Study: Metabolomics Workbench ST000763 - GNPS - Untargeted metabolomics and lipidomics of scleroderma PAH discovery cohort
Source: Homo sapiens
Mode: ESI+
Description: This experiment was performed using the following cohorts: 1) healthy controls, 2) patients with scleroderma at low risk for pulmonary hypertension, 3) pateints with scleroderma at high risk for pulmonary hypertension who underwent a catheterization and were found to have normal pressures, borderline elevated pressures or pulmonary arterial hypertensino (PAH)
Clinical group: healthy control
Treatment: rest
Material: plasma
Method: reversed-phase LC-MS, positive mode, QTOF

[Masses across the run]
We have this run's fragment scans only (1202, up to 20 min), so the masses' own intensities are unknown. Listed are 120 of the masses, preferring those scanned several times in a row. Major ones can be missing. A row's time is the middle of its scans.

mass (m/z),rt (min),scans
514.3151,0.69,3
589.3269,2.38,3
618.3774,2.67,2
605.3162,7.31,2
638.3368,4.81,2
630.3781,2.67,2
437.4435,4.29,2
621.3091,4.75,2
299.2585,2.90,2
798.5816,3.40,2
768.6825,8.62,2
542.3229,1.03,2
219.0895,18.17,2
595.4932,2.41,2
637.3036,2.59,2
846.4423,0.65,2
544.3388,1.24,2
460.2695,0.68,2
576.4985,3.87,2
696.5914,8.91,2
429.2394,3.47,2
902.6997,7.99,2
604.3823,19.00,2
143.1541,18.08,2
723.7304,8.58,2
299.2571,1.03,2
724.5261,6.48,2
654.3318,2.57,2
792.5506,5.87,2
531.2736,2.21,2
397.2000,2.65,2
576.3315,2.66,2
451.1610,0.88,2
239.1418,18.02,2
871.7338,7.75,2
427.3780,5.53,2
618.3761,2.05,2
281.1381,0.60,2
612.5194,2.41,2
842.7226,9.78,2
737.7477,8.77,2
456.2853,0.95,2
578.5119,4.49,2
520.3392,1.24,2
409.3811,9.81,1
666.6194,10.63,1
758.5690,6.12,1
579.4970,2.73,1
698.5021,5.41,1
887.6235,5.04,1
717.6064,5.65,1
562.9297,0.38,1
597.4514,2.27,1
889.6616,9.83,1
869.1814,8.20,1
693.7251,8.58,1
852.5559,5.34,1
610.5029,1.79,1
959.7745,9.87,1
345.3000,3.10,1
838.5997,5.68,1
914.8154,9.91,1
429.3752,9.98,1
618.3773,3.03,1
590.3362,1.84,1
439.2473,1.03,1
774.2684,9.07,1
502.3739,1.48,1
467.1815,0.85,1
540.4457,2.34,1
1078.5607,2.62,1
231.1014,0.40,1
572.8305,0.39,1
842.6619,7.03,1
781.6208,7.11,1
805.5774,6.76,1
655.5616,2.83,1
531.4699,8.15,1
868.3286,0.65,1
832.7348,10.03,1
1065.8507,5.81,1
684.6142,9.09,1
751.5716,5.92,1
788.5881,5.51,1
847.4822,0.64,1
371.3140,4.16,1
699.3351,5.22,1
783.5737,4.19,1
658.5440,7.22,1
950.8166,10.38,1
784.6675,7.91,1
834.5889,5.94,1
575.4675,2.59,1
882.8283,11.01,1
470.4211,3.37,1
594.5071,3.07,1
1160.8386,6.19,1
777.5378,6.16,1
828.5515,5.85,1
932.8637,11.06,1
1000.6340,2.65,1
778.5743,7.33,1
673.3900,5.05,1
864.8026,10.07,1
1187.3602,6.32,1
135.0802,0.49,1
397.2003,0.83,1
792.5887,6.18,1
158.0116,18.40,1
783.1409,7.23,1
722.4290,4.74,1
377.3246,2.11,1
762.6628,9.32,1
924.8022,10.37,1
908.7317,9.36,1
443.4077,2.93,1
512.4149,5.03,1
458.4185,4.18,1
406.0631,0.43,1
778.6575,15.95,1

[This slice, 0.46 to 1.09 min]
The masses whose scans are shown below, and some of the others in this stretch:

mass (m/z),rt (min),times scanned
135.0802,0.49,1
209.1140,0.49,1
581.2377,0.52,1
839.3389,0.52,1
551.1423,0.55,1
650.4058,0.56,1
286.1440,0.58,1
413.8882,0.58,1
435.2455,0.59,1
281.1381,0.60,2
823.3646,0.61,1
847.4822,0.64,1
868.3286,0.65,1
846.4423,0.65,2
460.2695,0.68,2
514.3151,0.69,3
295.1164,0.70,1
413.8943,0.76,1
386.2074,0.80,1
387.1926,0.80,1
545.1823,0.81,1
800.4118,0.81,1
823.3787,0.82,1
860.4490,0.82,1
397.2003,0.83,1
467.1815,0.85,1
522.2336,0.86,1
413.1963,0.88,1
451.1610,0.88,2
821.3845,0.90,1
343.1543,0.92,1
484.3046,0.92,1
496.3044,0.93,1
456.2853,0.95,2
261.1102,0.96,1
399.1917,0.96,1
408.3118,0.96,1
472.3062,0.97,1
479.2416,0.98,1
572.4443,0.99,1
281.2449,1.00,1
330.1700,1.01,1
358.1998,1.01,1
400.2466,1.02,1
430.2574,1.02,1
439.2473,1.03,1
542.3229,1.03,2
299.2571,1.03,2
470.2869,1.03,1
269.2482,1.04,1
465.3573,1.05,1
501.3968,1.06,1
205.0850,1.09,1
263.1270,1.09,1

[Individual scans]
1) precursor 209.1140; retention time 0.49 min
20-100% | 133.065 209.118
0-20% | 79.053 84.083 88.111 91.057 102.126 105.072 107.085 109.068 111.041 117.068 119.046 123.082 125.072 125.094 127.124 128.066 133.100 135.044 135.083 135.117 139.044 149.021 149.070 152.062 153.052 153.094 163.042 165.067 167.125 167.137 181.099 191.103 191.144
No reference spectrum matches. Formula: undetermined. Neutral losses: H2O to 191.103, C4H8 to 153.052.

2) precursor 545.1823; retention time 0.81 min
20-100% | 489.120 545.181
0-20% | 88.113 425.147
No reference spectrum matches. Formula candidates: C32H30KN2O4+, score 0.08. Neutral losses: C4H8 to 489.120.

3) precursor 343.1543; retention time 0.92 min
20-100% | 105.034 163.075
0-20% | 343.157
Tentatively Di(propylene glycol) dibenzoate, CC(COCC(C)OC(=O)c1ccccc1)OC(=O)c1ccccc1 (C20H22O5, [M+H]+).
Peak formulas, by exact mass:
  m/z 105.034 C7H5O+
  m/z 163.075 C10H11O2+
  m/z 343.157 C20H23O5+ precursor
Ranked candidates for C20H22O5 [M+H]+:
  Di(propylene glycol) dibenzoate, CC(COCC(C)OC(=O)c1ccccc1)OC(=O)c1ccccc1: 0.68
  2-(2-benzoyloxypropoxy)propyl benzoate, CC(COC(=O)c1ccccc1)OCC(C)OC(=O)c1ccccc1: 0.09
  3-(3-benzoyloxypropoxy)propyl benzoate, O=C(OCCCOCCCOC(=O)c1ccccc1)c1ccccc1: 0.08
  2-(1-benzoyloxypropan-2-yloxy)propyl benzoate, CC(COC(=O)c1ccccc1)OC(C)COC(=O)c1ccccc1: 0.08
  something else: 0.07

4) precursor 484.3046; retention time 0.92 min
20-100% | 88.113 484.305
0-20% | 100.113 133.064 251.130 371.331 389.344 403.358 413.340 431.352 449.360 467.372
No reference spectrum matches. Formula: undetermined. Small ions: 100.113 C6H14N+, 88.113 C5H14N+.

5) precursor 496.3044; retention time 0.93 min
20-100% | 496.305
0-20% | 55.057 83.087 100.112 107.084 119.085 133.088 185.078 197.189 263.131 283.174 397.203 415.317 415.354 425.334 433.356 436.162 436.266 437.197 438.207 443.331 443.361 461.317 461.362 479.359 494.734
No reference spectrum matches. Formula: undetermined. Small ions: 119.085 C9H11+, 100.112 C6H14N+.

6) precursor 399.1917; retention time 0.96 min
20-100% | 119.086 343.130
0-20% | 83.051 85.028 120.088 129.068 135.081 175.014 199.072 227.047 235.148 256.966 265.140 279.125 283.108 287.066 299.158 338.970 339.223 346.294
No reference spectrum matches. Formula: undetermined. Neutral losses: C4H8 to 343.130. Small ions: 119.086 C9H11+.

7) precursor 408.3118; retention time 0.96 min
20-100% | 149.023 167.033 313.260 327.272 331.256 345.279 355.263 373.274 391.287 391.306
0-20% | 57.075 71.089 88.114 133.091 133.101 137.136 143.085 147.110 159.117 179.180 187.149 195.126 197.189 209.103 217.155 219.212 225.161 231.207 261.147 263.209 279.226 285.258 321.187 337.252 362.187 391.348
Tentative composition C24H42NO4+.
Peak formulas, by exact mass:
  m/z 133.101 C10H13+
  m/z 143.085 C11H11+
  m/z 149.023 C8H5O3+
  m/z 159.117 C12H15+
  m/z 167.033 C8H7O4+
  m/z 179.180 C13H23+
  m/z 187.149 C14H19+
  m/z 195.126 C11H17NO2+•
  m/z 197.189 C13H25O+
  m/z 219.212 C16H27+
  m/z 285.258 C21H33+
  m/z 337.252 C24H33O+
  m/z 345.279 C23H37O2+
  m/z 355.263 C24H35O2+
  m/z 373.274 C24H37O3+
  m/z 391.287 C24H39O4+
  m/z 391.306 C24H41NO3+•

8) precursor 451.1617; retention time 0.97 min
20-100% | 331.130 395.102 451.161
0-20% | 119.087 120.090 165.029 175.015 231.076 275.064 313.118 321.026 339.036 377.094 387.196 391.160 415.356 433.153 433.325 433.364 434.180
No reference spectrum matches. Formula: undetermined. Neutral losses: H2O to 433.153, C4H8 to 395.102. Small ions: 119.087 C9H11+.

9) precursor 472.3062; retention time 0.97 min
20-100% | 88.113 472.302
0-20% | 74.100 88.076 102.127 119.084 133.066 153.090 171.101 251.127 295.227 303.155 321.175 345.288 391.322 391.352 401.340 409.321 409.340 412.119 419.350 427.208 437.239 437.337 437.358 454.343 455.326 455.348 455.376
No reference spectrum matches. Formula: undetermined. Small ions: 88.113 C5H14N+, 88.076 C4H10NO+.

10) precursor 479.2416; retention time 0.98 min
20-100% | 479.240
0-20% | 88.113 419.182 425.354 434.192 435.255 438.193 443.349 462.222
Tentative composition C27H36NaO6+. This scan alone may not settle the call.
Peak formulas, by exact mass:
  m/z 419.182 C24H28NaO5+
  m/z 479.240 C27H36NaO6+ precursor

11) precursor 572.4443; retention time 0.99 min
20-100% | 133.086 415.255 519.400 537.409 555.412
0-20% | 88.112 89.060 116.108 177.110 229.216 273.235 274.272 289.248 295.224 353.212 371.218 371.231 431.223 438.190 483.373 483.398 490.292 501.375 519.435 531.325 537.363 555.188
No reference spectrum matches. Formula: undetermined. Neutral losses: H2O + NH3 to 537.409. Small ions: 89.060 C4H9O2+, 88.112 C5H14N+.

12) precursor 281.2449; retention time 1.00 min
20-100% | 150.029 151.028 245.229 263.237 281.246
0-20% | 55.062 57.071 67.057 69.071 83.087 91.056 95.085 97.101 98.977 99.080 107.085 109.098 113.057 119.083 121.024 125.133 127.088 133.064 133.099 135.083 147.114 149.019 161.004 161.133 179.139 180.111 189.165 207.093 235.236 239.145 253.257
Tentative composition C18H33O2+. This scan alone may not settle the call.

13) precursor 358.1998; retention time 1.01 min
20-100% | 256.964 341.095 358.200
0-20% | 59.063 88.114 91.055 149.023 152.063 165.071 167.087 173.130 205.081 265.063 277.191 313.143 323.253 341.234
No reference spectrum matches. Formula: undetermined. Neutral losses: C2H7N to 313.143. Small ions: 91.055 C7H7+.

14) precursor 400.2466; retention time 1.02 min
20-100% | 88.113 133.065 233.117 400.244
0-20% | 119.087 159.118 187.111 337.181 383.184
Tentative composition C22H35NNaO4+. This ion alone may not settle the call.

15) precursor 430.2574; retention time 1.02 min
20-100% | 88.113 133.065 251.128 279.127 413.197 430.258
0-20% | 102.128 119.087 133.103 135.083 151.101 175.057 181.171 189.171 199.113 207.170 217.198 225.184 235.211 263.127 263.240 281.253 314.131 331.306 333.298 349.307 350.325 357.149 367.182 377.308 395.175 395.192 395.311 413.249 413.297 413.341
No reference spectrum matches. Formula: undetermined. Small ions: 102.128 C6H16N+.

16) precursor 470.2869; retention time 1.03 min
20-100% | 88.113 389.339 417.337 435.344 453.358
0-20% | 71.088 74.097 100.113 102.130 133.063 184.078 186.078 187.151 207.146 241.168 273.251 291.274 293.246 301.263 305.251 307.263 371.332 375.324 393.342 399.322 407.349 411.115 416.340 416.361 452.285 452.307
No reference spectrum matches. Formula: undetermined. Small ions: 100.113 C6H14N+, 88.113 C5H14N+.

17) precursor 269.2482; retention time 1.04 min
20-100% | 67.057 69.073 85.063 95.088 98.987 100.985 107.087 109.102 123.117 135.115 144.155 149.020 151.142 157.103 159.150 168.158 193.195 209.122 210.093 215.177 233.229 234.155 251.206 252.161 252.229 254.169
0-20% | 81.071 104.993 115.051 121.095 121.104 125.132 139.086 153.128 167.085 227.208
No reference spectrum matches. Formula: undetermined. Small ions: 125.132 C9H17+, 123.117 C9H15+, 109.102 C8H13+.

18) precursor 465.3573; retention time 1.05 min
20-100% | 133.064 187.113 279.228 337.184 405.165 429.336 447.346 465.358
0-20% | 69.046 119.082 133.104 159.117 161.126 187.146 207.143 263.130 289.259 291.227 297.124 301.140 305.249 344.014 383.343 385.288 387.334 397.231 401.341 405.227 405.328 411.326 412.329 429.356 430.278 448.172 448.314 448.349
Composition C28H49O5+; not identified further.

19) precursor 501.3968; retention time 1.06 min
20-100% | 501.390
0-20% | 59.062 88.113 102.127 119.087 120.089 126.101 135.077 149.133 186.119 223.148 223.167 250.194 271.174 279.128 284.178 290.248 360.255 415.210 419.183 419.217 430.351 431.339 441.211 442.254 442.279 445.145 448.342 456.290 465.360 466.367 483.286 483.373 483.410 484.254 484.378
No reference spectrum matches. Formula: undetermined. Small ions: 149.133 C11H17+, 102.127 C6H16N+, 88.113 C5H14N+.

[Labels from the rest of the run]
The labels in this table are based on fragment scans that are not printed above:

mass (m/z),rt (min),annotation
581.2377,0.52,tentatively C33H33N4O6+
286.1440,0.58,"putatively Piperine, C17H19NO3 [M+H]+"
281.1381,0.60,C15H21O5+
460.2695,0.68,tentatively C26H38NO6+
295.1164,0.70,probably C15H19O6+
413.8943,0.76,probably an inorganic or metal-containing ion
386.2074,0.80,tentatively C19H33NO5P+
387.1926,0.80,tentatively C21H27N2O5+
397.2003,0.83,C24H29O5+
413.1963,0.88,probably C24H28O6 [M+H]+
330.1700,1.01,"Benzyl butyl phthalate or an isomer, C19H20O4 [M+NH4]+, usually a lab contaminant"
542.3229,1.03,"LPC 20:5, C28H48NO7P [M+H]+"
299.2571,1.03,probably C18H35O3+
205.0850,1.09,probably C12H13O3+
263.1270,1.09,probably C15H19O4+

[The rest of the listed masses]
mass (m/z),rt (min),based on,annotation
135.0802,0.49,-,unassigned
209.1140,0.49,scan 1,unassigned
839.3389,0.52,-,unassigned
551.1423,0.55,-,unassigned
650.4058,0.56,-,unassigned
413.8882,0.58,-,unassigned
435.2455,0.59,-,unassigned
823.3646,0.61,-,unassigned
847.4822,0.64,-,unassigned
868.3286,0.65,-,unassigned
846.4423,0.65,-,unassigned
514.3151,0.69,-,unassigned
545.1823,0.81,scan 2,unassigned
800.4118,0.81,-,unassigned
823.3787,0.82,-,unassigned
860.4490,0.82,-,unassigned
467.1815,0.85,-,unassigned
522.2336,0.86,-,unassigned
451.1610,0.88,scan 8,unassigned
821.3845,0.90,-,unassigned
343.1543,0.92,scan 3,"tentatively Di(propylene glycol) dibenzoate, C20H22O5 [M+H]+, usually a lab contaminant"
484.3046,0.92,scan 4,unassigned
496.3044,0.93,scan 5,unassigned
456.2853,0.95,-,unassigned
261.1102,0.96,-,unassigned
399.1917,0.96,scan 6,unassigned
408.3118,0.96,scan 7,tentatively C24H42NO4+
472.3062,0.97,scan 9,unassigned
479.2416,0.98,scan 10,tentatively C27H36NaO6+
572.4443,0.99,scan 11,unassigned
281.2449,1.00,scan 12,tentatively C18H33O2+
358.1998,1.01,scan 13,unassigned
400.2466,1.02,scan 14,tentatively C22H35NNaO4+
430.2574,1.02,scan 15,unassigned
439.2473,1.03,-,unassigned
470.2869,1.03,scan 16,unassigned
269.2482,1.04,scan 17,unassigned
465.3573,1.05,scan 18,probably C28H49O5+
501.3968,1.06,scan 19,unassigned